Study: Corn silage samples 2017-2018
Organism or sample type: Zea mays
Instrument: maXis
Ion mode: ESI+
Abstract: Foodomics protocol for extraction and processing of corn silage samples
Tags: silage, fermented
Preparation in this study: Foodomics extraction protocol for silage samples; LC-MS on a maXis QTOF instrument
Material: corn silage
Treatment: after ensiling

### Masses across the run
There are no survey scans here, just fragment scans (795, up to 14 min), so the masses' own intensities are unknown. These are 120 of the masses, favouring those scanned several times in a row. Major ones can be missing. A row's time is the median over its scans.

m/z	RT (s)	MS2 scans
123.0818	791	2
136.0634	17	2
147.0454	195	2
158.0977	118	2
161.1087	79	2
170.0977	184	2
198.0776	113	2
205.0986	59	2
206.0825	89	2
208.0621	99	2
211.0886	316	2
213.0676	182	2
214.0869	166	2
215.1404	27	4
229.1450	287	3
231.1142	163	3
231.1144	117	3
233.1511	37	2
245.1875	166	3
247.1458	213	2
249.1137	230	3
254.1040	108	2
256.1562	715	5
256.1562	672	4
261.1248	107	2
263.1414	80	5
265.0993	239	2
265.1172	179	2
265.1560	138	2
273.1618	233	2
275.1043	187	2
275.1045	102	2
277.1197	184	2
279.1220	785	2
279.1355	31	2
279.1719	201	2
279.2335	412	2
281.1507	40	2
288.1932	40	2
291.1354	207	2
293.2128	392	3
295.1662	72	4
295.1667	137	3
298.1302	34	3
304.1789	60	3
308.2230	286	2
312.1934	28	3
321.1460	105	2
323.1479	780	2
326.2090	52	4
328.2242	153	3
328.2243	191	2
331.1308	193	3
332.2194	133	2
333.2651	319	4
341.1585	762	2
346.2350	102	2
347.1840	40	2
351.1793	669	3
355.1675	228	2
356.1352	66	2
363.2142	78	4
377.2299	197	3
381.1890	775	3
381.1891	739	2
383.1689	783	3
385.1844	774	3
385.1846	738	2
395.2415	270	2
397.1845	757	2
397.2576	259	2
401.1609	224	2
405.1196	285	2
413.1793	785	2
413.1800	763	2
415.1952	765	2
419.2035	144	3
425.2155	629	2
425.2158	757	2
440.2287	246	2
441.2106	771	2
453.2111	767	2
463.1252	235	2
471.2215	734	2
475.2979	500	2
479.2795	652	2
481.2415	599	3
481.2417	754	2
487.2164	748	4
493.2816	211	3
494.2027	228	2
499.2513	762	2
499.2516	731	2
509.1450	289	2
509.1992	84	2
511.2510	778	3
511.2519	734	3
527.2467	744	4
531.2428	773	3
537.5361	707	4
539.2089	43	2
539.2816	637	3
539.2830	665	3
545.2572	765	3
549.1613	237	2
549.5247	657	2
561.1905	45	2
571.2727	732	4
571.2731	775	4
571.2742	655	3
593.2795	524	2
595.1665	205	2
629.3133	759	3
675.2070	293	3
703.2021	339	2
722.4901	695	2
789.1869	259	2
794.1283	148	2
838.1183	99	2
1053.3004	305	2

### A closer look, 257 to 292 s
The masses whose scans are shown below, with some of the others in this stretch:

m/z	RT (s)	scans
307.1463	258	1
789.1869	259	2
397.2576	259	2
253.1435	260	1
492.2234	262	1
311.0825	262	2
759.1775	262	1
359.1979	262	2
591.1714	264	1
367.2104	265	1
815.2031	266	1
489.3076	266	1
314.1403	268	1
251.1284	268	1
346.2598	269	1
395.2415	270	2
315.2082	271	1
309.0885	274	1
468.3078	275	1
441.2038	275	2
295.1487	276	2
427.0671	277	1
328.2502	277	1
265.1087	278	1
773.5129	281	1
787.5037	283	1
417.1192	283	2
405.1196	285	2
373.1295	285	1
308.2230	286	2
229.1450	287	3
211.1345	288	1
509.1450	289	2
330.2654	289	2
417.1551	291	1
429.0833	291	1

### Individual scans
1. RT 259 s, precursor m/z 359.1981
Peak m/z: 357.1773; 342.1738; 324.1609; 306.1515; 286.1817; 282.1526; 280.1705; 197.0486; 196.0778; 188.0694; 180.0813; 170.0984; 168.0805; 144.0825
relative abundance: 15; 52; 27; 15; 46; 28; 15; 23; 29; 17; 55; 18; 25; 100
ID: Ion C20H27N2O4+, likely [M+H]+ of C20H26N2O4; structure open. (p = 0.83).
Candidates for C20H26N2O4 [M+H]+, with the chance of each: O=C(O)CCCCCCCC1NC(C(=O)O)Cc2c1[nH]c1ccccc21 (in silico) 15%; not listed 85%
Fragment ions: 144.0825 C10H10N+; 170.0984 C12H12N+ loss of C8H15NO4; 180.0813 C13H10N+ loss of C7H17NO4; 196.0778 C13H10NO+ loss of C7H17NO3; 280.1705 C19H22NO+ loss of CH5NO3; 282.1526 C18H20NO2+ loss of C2H7NO2; 286.1817 C18H24NO2+ loss of C2H3NO2; 306.1515 C20H20NO2+ loss of 2 H2O + NH3; 324.1609 C20H22NO3+ loss of H2O + NH3; 342.1738 C20H24NO4+ loss of NH3

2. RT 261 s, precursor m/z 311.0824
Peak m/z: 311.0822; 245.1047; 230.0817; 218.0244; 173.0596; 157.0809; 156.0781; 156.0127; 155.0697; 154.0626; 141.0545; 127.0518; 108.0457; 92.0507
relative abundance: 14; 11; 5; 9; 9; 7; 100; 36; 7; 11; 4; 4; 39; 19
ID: Ion formula C12H15N4O4S+; adduct and structure open. (p = 1.00).
Fragment ions: 92.0507 C6H6N+; 108.0457 C6H6NO+; 154.0626 C6H8N3O2+ loss of C6H7NO2S; 156.0127 C6H6NO2S+ loss of C6H9N3O2; 156.0781 C6H10N3O2+ loss of C6H5NO2S; 218.0244 C6H8N3O4S+ loss of C6H7N; 245.1047 C12H13N4O2+ loss of H2O2S; 311.0822 C12H15N4O4S+ precursor

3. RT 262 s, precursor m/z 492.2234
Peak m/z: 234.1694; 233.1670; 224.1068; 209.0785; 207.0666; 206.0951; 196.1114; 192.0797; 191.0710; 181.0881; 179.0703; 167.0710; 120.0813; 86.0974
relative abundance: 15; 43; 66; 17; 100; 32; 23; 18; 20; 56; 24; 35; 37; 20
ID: Ion formula C25H34NO9+; adduct and structure open. (p = 0.99).
Fragment ions: 167.0710 C9H11O3+; 181.0881 C10H13O3+; 191.0710 C11H11O3+; 207.0666 C11H11O4+

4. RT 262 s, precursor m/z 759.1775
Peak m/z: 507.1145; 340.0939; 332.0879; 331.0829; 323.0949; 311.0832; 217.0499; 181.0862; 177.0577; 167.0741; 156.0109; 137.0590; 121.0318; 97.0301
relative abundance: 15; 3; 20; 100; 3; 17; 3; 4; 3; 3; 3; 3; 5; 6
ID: Candidate ion formulas, none certain: C39H35O14S+ 0.11. Small ions: 97.0301 C5H5O2+.

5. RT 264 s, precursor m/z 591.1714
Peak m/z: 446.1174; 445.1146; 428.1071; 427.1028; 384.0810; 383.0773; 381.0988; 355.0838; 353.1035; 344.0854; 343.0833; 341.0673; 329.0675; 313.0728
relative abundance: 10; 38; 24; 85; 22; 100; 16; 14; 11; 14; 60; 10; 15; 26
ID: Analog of Cassiaoccidentalin A (CC1OC(c2c(O)cc3oc(-c4ccc(O)cc4)cc(=O)c3c2O)C(OC2OC(C)C(O)C(O)C2O)C(=O)C1O); mass difference +30.0106, +CH2O. Formula C28H30O14, [M+H]+. Treat the relationship as a lead only.
Fragment ions: 313.0728 C17H13O6+; 329.0675 C17H13O7+; 341.0673 C18H13O7+; 343.0833 C18H15O7+; 353.1035 C20H17O6+; 355.0838 C19H15O7+; 381.0988 C21H17O7+; 383.0773 C20H15O8+; 427.1028 C22H19O9+ loss of C6H12O5; 445.1146 C22H21O10+ loss of C6H10O4

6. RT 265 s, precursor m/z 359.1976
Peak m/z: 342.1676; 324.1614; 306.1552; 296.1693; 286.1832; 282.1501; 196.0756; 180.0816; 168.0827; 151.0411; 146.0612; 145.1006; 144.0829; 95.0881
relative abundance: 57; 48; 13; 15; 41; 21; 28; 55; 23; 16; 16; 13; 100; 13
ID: Ion C20H27N2O4+, likely [M+H]+ of C20H26N2O4; structure open. (p = 0.84).
Candidates for C20H26N2O4 [M+H]+, with the chance of each: O=C(O)CCCCCCCC1NC(C(=O)O)Cc2c1[nH]c1ccccc21 (in silico) 15%; not listed 85%
Fragment ions: 144.0829 C10H10N+; 146.0612 C9H8NO+; 151.0411 C8H7O3+; 168.0827 C12H10N+ loss of C8H17NO4; 180.0816 C13H10N+ loss of C7H17NO4; 282.1501 C18H20NO2+ loss of C2H7NO2; 286.1832 C18H24NO2+ loss of C2H3NO2; 296.1693 C19H22NO2+ loss of CH5NO2; 324.1614 C20H22NO3+ loss of H2O + NH3

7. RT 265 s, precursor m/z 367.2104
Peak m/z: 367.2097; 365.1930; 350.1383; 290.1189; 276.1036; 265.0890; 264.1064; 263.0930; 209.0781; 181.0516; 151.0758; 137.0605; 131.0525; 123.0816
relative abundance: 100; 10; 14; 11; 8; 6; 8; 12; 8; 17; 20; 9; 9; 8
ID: Unassigned.

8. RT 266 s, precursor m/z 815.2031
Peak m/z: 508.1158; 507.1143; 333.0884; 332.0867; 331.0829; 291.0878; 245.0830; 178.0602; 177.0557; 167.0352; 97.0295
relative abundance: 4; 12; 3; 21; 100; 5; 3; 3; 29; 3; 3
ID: COc1cc(-c2cc(=O)c3c(O)cc(OC4OC(C(=O)O)C(O)C(O)C4OC4OC(COC(=O)C=Cc5ccc(O)cc5)C(O)C(O)C4O)cc3o2)cc(OC)c1O or a close isomer (C38H38O20, [M+H]+). (p = 0.91).
Fragment ions: 177.0557 C10H9O3+; 291.0878 C15H15O6+; 331.0829 C17H15O7+; 507.1143 C23H23O13+

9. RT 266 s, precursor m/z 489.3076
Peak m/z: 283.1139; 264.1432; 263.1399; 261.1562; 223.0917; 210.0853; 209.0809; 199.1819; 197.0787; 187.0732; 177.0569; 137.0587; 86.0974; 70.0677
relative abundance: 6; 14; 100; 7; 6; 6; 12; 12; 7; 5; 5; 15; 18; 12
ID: Best ion formula, uncertain: C26H41N4O5+. (p = 0.56).
Fragment ions: 86.0974 C5H12N+; 177.0569 C10H9O3+; 187.0732 C7H11N2O4+; 199.1819 C11H23N2O+; 261.1562 C10H21N4O4+; 263.1399 C14H19N2O3+

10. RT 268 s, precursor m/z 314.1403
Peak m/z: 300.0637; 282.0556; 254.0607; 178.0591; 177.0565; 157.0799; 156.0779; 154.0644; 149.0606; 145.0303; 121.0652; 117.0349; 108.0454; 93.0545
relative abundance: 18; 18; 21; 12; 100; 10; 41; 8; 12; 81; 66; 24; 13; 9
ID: [M+H]+ of C18H19NO4. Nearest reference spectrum feruloyltyramine, COc1cc(C=CC(=O)NCCc2ccc(O)cc2)ccc1O; the fit is partial, so an isomer is as likely. (Benzenoids / Phenols).
Fragment ions: 117.0349 C8H5O+ loss of C10H15NO3; 121.0652 C8H9O+ loss of C10H11NO3; 145.0303 C9H5O2+ loss of C9H15NO2; 149.0606 C9H9O2+ loss of C9H11NO2; 177.0565 C10H9O3+ loss of C8H11NO

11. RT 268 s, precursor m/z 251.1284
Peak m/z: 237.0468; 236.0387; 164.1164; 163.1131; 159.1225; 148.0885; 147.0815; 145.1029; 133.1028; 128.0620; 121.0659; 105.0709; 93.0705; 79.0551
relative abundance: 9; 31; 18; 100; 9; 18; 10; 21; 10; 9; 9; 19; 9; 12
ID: Best ion formula, uncertain: C14H19O4+. (p = 0.88).
Fragment ions: 79.0551 C6H7+ loss of C8H12O4; 93.0705 C7H9+ loss of C7H10O4; 105.0709 C8H9+ loss of C6H10O4; 121.0659 C8H9O+ loss of C6H10O3; 133.1028 C10H13+ loss of C4H6O4; 145.1029 C11H13+ loss of C3H6O4; 147.0815 C10H11O+ loss of C4H8O3; 163.1131 C11H15O+ loss of C3H4O3

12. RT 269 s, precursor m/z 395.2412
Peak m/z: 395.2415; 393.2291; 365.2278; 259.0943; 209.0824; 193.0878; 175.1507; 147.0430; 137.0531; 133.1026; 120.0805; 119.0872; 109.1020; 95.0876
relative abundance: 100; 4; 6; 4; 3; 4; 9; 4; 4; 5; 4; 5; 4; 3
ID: Small ions: 133.1026 C10H13+, 119.0872 C9H11+, 109.1020 C8H13+, 95.0876 C7H11+.

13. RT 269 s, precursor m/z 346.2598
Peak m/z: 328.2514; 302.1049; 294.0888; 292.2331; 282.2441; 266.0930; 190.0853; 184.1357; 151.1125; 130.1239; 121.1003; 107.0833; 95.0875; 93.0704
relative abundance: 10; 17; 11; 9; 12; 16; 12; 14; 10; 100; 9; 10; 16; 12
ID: Ion C18H36NO5+, likely [M+H]+ of C18H35NO5; structure open. A better scan would help confirm this. (p = 0.80).
Fragment ions: 93.0704 C7H9+; 95.0875 C7H11+; 130.1239 C7H16NO+; 151.1125 C10H15O+; 184.1357 C10H18NO2+ loss of C8H18O3; 282.2441 C17H32NO2+ loss of CH2O2 + H2O; 328.2514 C18H34NO4+ loss of H2O

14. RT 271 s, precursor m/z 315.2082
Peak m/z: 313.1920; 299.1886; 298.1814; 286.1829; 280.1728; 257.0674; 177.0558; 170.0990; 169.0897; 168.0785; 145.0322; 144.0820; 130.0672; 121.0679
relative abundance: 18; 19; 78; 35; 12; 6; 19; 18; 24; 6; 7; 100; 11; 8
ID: Ion C19H27N2O2+, likely [M+H]+ of C19H26N2O2; structure open. (p = 0.89).
Candidates for C19H26N2O2 [M+H]+, with the chance of each: O=C(O)CCCCCCCC1NCCc2c1[nH]c1ccccc21 (in silico) 14%; not listed 86%
Fragment ions: 130.0672 C9H8N+ loss of C10H19NO2; 144.0820 C10H10N+ loss of C9H17NO2; 170.0990 C12H12N+ loss of C7H15NO2; 280.1728 C19H22NO+ loss of H2O + NH3; 286.1829 C18H24NO2+ loss of CH3N; 298.1814 C19H24NO2+ loss of NH3

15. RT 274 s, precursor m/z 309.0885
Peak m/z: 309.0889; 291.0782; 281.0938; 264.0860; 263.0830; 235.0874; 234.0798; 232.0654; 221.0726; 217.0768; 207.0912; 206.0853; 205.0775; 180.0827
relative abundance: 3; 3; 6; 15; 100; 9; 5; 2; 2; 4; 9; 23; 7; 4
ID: [M+H]+ of C17H12N2O4, probably Flazin, O=C(O)c1cc2c([nH]c3ccccc32)c(-c2ccc(CO)o2)n1. (p = 0.81). Class: Harmala alkaloids.
Candidates for C17H12N2O4 [M+H]+, with the chance of each: Flazin, O=C(O)c1cc2c([nH]c3ccccc32)c(-c2ccc(CO)o2)n1 81%; not listed 19%
Fragment ions: 205.0775 C14H9N2+ loss of C3H4O4; 217.0768 C15H9N2+ loss of C2H4O4; 235.0874 C15H11N2O+ loss of C2H2O3; 263.0830 C16H11N2O2+ loss of CH2O2; 281.0938 C16H13N2O3+ loss of CO; 309.0889 C17H13N2O4+ precursor

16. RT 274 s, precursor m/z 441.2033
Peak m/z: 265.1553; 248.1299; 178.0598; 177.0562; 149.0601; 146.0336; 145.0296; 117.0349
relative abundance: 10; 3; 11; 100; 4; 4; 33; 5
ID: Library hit: Diferuloyl putrescine; C24H28N2O6; [M+H]+; COc1cc(C=CC(=O)NCCCCNC(=O)C=Cc2ccc(O)c(OC)c2)ccc1O. (Benzenoids / Phenols).
Fragment ions: 117.0349 C8H5O+; 145.0296 C9H5O2+; 149.0601 C9H9O2+ (piece *C=Cc1ccc(O)c(OC)c1); 177.0562 C10H9O3+ feruloyl acylium; 248.1299 C14H18NO3+ (piece *CCCCNC(=O)C=Cc1ccc(O)c(OC)c1); 265.1553 C14H21N2O3+ (piece *NCCCCNC(=O)C=Cc1ccc(O)c(OC)c1)

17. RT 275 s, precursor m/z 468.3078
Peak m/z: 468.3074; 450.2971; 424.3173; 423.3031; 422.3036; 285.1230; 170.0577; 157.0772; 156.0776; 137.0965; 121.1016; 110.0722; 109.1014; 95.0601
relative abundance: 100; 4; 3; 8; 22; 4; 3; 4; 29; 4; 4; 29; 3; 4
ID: Ion C24H42N3O6+, likely [M+H]+ of C24H41N3O6; structure open. (p = 0.90).
Fragment ions: 95.0601 C5H7N2+; 109.1014 C8H13+; 110.0722 C5H8N3+; 121.1016 C9H13+; 137.0965 C9H13O+; 156.0776 C6H10N3O2+; 157.0772 C10H9N2+; 170.0577 C6H8N3O3+; 422.3036 C23H40N3O4+ loss of CH2O2; 424.3173 C23H42N3O4+ loss of CO2; 450.2971 C24H40N3O5+ loss of H2O; 468.3074 C24H42N3O6+ precursor

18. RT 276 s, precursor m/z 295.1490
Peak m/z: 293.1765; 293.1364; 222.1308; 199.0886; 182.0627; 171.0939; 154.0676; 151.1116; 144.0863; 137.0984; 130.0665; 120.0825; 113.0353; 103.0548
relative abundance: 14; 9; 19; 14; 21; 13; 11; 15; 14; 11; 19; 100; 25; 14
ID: Candidate ion formulas, none certain: C15H23N2O2S+ 0.21. Small ions: 137.0984 C9H13O+, 130.0665 C9H8N+, 120.0825 C8H10N+. Often a marker: 130.0665 (indole methylene), 120.0825 (phenylalanine immonium); isomers are possible.

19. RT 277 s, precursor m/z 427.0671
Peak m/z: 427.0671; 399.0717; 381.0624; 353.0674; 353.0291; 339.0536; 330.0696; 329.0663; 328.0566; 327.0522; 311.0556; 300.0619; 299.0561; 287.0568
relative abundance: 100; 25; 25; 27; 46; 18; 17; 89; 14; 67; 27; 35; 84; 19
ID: Ion C21H15O10+, likely [M+H]+ of C21H14O10; structure open. (p = 0.89).
Candidates for C21H14O10 [M+H]+, with the chance of each: O=c1cc(CO)oc(-c2c(O)cc3oc(-c4ccc(O)c(O)c4)cc(=O)c3c2O)c1O (in silico) 9%; O=c1cc(CO)oc(-c2c(O)cc(O)c3c(=O)cc(-c4ccc(O)c(O)c4)oc23)c1O (in silico) 3%; not listed 88%
Fragment ions: 287.0568 C15H11O6+ loss of C6H4O4; 299.0561 C16H11O6+ loss of C5H4O4; 311.0556 C17H11O6+ loss of C4H4O4; 327.0522 C17H11O7+ loss of C4H4O3; 329.0663 C17H13O7+ loss of C4H2O3; 339.0536 C18H11O7+ loss of C3H4O3; 353.0674 C19H13O7+ loss of C2H2O3; 381.0624 C20H13O8+ loss of CH2O2; 399.0717 C20H15O9+ loss of CO; 427.0671 C21H15O10+ precursor

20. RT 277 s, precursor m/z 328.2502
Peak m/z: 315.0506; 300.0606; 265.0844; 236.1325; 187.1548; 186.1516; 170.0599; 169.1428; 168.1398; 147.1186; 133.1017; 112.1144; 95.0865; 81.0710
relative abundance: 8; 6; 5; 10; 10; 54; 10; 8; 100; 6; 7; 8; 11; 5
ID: Best ion formula, uncertain: C18H34NO4+. (p = 0.78).
Fragment ions: 81.0710 C6H9+; 95.0865 C7H11+; 112.1144 C7H14N+; 133.1017 C10H13+; 147.1186 C11H15+; 168.1398 C10H18NO+ loss of C8H16O3; 186.1516 C10H20NO2+ loss of C8H14O2

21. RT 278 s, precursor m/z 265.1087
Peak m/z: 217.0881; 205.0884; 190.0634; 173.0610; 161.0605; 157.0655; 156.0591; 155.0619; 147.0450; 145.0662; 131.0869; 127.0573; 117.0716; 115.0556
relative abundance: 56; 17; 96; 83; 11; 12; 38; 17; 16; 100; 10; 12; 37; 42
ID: Ion formula C14H17O5+; adduct and structure open. (p = 0.97).
Fragment ions: 115.0556 C9H7+ loss of C5H10O5; 117.0716 C9H9+ loss of C5H8O5; 131.0869 C10H11+ loss of C4H6O5; 145.0662 C10H9O+ loss of C4H8O4; 147.0450 C9H7O2+ loss of C5H10O3; 157.0655 C11H9O+ loss of C3H8O4; 161.0605 C10H9O2+ loss of C4H8O3; 173.0610 C11H9O2+ loss of C3H8O3; 205.0884 C12H13O3+ loss of C2H4O2; 217.0881 C13H13O3+ loss of CH4O2

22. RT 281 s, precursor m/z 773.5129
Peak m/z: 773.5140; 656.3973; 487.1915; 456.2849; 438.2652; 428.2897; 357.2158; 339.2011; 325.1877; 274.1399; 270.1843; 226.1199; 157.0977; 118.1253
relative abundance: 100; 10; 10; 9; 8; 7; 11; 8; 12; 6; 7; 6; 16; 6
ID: Not annotated.

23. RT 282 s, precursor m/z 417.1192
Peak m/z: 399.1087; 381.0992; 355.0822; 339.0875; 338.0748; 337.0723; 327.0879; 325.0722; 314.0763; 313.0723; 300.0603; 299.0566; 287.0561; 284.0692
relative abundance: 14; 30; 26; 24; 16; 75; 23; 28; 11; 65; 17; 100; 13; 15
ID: Tentatively CC1OC(c2c(O)cc(O)c3c(=O)cc(-c4ccc(O)c(O)c4)oc23)CC(O)C1O or a related isomer (C21H20O9, [M+H]+). (p = 0.50). Class: Flavonoids.
Candidates for C21H20O9 [M+H]+, with the chance of each: CC1OC(c2c(O)cc(O)c3c(=O)cc(-c4ccc(O)c(O)c4)oc23)CC(O)C1O 13%; CC1OC(c2c(O)cc3oc(-c4ccc(O)c(O)c4)cc(=O)c3c2O)CC(O)C1O 4%; not listed 83%
Fragment ions: 287.0561 C15H11O6+ loss of C6H10O3; 299.0566 C16H11O6+ loss of C5H10O3; 313.0723 C17H13O6+ loss of C4H8O3; 325.0722 C18H13O6+ loss of C3H8O3; 327.0879 C18H15O6+ loss of C3H6O3; 337.0723 C19H13O6+; 339.0875 C19H15O6+ loss of C2H6O3; 355.0822 C19H15O7+ loss of C2H6O2; 381.0992 C21H17O7+ loss of 2 H2O; 399.1087 C21H19O8+ loss of H2O

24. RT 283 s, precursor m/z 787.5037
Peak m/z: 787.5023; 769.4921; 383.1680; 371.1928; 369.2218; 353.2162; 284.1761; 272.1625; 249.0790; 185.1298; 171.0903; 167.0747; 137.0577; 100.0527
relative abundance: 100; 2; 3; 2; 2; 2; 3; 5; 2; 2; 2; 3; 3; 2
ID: Mass differences fit H2O to 769.4921.

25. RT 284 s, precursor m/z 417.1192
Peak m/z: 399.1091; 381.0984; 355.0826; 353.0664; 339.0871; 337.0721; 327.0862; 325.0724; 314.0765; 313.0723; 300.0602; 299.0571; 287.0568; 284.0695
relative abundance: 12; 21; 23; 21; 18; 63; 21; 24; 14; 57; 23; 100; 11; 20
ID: Ion C21H21O9+, likely [M+H]+ of C21H20O9; structure open. (p = 0.96). Class: Flavonoids.
Candidates for C21H20O9 [M+H]+, with the chance of each: CC1OC(c2c(O)cc(O)c3c(=O)cc(-c4ccc(O)c(O)c4)oc23)CC(O)C1O 13%; CC1OC(c2c(O)cc3oc(-c4ccc(O)c(O)c4)cc(=O)c3c2O)CC(O)C1O 4%; not listed 83%
Fragment ions: 287.0568 C15H11O6+ loss of C6H10O3; 299.0571 C16H11O6+ loss of C5H10O3; 313.0723 C17H13O6+ loss of C4H8O3; 325.0724 C18H13O6+ loss of C3H8O3; 337.0721 C19H13O6+; 339.0871 C19H15O6+ loss of C2H6O3; 353.0664 C19H13O7+; 355.0826 C19H15O7+ loss of C2H6O2; 381.0984 C21H17O7+ loss of 2 H2O; 399.1091 C21H19O8+ loss of H2O

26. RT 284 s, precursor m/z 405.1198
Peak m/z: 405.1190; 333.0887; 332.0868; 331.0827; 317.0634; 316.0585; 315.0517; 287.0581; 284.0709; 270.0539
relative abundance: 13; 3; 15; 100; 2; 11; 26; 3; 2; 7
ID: Ion C20H21O9+, likely [M+H]+ of C20H20O9; structure open. (p = 0.91). Class: Flavonoids.
Fragment ions: 315.0517 C16H11O7+ loss of C4H10O2; 331.0827 C17H15O7+ loss of C3H6O2; 405.1190 C20H21O9+ precursor

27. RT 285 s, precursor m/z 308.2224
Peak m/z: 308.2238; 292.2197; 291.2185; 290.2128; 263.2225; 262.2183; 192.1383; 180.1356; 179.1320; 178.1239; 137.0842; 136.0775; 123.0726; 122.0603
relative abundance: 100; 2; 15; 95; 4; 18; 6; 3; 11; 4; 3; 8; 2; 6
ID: Ion C18H30NO3+, likely [M+H]+ of C18H29NO3; structure open. (p = 0.98). Class: Pyridines and derivatives.
Fragment ions: 122.0603 C7H8NO+ loss of C11H22O2; 136.0775 C8H10NO+ loss of C10H20O2; 178.1239 C11H16NO+ loss of C7H14O2; 262.2183 C17H28NO+ loss of CH2O2; 290.2128 C18H28NO2+ loss of H2O; 308.2238 C18H30NO3+ precursor

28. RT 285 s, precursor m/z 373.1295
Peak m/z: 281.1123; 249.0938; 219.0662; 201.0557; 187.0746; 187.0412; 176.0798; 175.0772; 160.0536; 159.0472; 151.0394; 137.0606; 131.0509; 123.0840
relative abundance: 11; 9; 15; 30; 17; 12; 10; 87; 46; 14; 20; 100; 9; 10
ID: Ion C20H21O7+, likely [M+H]+ of C20H20O7; structure open. (p = 0.93).
Candidates for C20H20O7 [M+H]+, with the chance of each: COc1cc(C2OC(=O)C3C(c4ccc(O)c(OC)c4)OCC23)ccc1O 33%; COc1cc(C2OC(c3ccc(O)c(OC)c3)C3C(=O)OCC23)ccc1O 16%; COc1cc(C2c3cc(O)c(OC)cc3C(O)C3COC(=O)C23)ccc1O 5%; not listed 46%
Fragment ions: 131.0509 C9H7O+; 137.0606 C8H9O2+; 151.0394 C8H7O3+; 175.0772 C11H11O2+ loss of C9H10O5; 187.0412 C11H7O3+ loss of C9H14O4; 201.0557 C12H9O3+ loss of C8H12O4; 219.0662 C12H11O4+ loss of C8H10O3; 249.0938 C17H13O2+ loss of C3H8O5

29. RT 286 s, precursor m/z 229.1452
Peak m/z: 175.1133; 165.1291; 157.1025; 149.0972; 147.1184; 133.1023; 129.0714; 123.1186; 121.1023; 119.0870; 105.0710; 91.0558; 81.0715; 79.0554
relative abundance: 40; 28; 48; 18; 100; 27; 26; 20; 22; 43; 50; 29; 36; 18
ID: Likely the lipid FA 12:2;O2 (C12H20O4, [M+H]+). (p = 0.74).
Fragment ions: 79.0554 C6H7+ loss of C6H14O4; 81.0715 C6H9+ loss of C6H12O4; 91.0558 C7H7+; 105.0710 C8H9+; 119.0870 C9H11+; 121.1023 C9H13+ loss of C3H8O4; 123.1186 C9H15+ loss of C3H6O4; 129.0714 C10H9+; 133.1023 C10H13+; 147.1184 C11H15+; 149.0972 C10H13O+; 157.1025 C12H13+; 165.1291 C11H17O+ loss of CH2O2 + H2O; 175.1133 C12H15O+ loss of 3 H2O

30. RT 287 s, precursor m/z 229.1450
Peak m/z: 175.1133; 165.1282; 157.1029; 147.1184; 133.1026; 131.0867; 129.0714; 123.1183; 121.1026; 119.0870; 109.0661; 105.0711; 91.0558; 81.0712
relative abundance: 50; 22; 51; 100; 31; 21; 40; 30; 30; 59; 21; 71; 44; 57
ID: Ion C12H21O4+, likely [M+H]+ of C12H20O4; structure open. (p = 0.90).
Fragment ions: 81.0712 C6H9+ loss of C6H12O4; 91.0558 C7H7+; 105.0711 C8H9+; 109.0661 C7H9O+ loss of C5H12O3; 119.0870 C9H11+; 121.1026 C9H13+ loss of C3H8O4; 123.1183 C9H15+ loss of C3H6O4; 129.0714 C10H9+; 131.0867 C10H11+; 133.1026 C10H13+; 147.1184 C11H15+; 157.1029 C12H13+; 165.1282 C11H17O+ loss of CH2O2 + H2O; 175.1133 C12H15O+ loss of 3 H2O

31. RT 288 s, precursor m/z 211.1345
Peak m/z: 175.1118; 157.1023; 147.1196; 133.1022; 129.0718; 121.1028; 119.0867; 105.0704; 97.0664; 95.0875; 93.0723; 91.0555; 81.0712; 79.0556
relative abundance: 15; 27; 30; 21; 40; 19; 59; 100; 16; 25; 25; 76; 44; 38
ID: Appears at about the same time as scan 29, and together they fit one molecule, C12H20O4, as [M+H]+ there and [M+H-H2O]+ here. The ion is then C12H19O3+.
Candidates for C12H18O3 [M+H]+, with the chance of each: Jasmonic acid, CCC=CCC1C(=O)CCC1CC(=O)O 16%; not listed 84%
Fragment ions: 79.0556 C6H7+ loss of C6H12O3; 81.0712 C6H9+ loss of C6H10O3; 91.0555 C7H7+ loss of C5H12O3; 95.0875 C7H11+ loss of C5H8O3; 97.0664 C6H9O+ loss of C6H10O2; 105.0704 C8H9+ loss of C4H10O3; 119.0867 C9H11+ loss of C3H8O3; 121.1028 C9H13+ loss of C3H6O3; 129.0718 C10H9+; 133.1022 C10H13+ loss of C2H6O3; 147.1196 C11H15+ loss of CH2O2 + H2O; 157.1023 C12H13+ loss of 3 H2O

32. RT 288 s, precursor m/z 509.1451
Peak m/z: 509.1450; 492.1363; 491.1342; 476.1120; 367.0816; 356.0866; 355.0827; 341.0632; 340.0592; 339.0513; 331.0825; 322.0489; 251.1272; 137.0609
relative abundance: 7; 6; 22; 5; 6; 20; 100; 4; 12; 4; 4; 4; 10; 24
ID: Ion C27H25O10+, likely [M+H]+ of C27H24O10; structure open. (p = 0.84).
Candidates for C27H24O10 [M+H]+, with the chance of each: COc1cc(C2c3c(cc(OC)c(O)c3OC)-c3oc4cc(O)cc(O)c4c(=O)c3C2CO)ccc1O 14%; not listed 86%
Fragment ions: 137.0609 C8H9O2+; 331.0825 C17H15O7+ loss of C10H10O3; 339.0513 C18H11O7+ loss of C9H14O3; 355.0827 C19H15O7+ loss of C8H10O3; 367.0816 C20H15O7+ loss of C7H10O3; 491.1342 C27H23O9+ loss of H2O; 509.1450 C27H25O10+ precursor

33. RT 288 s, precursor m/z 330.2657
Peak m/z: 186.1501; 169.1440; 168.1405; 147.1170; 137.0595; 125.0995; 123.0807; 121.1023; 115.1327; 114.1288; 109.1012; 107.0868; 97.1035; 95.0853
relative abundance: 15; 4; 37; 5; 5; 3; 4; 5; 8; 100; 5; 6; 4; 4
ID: Best ion formula, uncertain: C18H36NO4+. (p = 0.54).
Fragment ions: 107.0868 C8H11+; 109.1012 C8H13+; 114.1288 C7H16N+; 121.1023 C9H13+; 147.1170 C11H15+; 168.1405 C10H18NO+ loss of C8H18O3; 186.1501 C10H20NO2+ loss of C8H16O2

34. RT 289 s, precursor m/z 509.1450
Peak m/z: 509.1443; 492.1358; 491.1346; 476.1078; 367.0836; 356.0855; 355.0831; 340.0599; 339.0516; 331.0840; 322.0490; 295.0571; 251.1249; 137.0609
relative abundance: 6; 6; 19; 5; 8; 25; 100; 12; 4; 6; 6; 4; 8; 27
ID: Ion C27H25O10+, likely [M+H]+ of C27H24O10; structure open. (p = 0.84).
Candidates for C27H24O10 [M+H]+, with the chance of each: COc1cc(C2c3c(cc(OC)c(O)c3OC)-c3oc4cc(O)cc(O)c4c(=O)c3C2CO)ccc1O 14%; not listed 86%
Fragment ions: 137.0609 C8H9O2+; 331.0840 C17H15O7+ loss of C10H10O3; 355.0831 C19H15O7+ loss of C8H10O3; 367.0836 C20H15O7+ loss of C7H10O3; 491.1346 C27H23O9+ loss of H2O; 509.1443 C27H25O10+ precursor

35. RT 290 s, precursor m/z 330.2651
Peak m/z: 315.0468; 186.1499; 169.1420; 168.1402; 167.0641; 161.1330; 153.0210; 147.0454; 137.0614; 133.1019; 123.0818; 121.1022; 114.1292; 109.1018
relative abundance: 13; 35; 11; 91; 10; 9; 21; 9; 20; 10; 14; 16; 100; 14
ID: Best ion formula, uncertain: C18H36NO4+. (p = 0.54).
Fragment ions: 109.1018 C8H13+; 114.1292 C7H16N+; 121.1022 C9H13+; 123.0818 C8H11O+; 133.1019 C10H13+; 137.0614 C8H9O2+; 161.1330 C12H17+; 168.1402 C10H18NO+ loss of C8H18O3; 186.1499 C10H20NO2+ loss of C8H16O2

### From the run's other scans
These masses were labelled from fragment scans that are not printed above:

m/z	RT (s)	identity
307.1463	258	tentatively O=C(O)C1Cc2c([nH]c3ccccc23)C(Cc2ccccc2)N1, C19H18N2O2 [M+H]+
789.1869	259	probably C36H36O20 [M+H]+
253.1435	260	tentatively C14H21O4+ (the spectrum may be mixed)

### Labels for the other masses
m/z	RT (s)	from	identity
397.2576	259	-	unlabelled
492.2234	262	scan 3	C25H34NO9+
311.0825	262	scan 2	C12H15N4O4S+
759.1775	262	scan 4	unlabelled
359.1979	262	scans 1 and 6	probably C20H26N2O4 [M+H]+
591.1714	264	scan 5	probably C28H30O14 [M+H]+
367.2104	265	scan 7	unlabelled
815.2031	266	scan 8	COc1cc(-c2cc(=O)c3c(O)cc(OC4OC(C(=O)O)C(O)C(O)C4OC4OC(COC(=O)C=Cc5ccc(O)cc5)C(O)C(O)C4O)cc3o2)cc(OC)c1O or an isomer, C38H38O20 [M+H]+
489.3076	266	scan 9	tentatively C26H41N4O5+
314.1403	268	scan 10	tentatively feruloyltyramine or an isomer, C18H19NO4 [M+H]+
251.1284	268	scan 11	tentatively C14H19O4+
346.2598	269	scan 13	probably C18H35NO5 [M+H]+
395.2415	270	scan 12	unlabelled
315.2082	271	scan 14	probably C19H26N2O2 [M+H]+
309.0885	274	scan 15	likely Flazin, C17H12N2O4 [M+H]+
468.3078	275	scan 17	probably C24H41N3O6 [M+H]+
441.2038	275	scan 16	putatively Diferuloyl putrescine, C24H28N2O6 [M+H]+
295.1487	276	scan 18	unlabelled
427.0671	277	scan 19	probably C21H14O10 [M+H]+
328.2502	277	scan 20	tentatively C18H34NO4+
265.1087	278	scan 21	C14H17O5+
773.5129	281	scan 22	unlabelled
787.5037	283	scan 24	unlabelled
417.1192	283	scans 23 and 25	tentatively CC1OC(c2c(O)cc(O)c3c(=O)cc(-c4ccc(O)c(O)c4)oc23)CC(O)C1O or an isomer, C21H20O9 [M+H]+
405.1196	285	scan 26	probably C20H20O9 [M+H]+
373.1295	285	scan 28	probably C20H20O7 [M+H]+
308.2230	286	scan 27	probably C18H29NO3 [M+H]+
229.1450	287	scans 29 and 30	likely FA 12:2;O2, C12H20O4 [M+H]+
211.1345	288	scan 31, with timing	probably [M+H-H2O]+ of the molecule that gives 229.1450 (likely FA 12:2;O2)
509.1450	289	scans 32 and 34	probably C27H24O10 [M+H]+
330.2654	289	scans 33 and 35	tentatively C18H36NO4+
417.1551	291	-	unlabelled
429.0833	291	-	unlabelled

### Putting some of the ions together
- At 287 s, 2 masses probably come from one molecule, likely FA 12:2;O2 (C12H20O4): 229.1450 [M+H]+ and 211.1345 [M+H-H2O]+.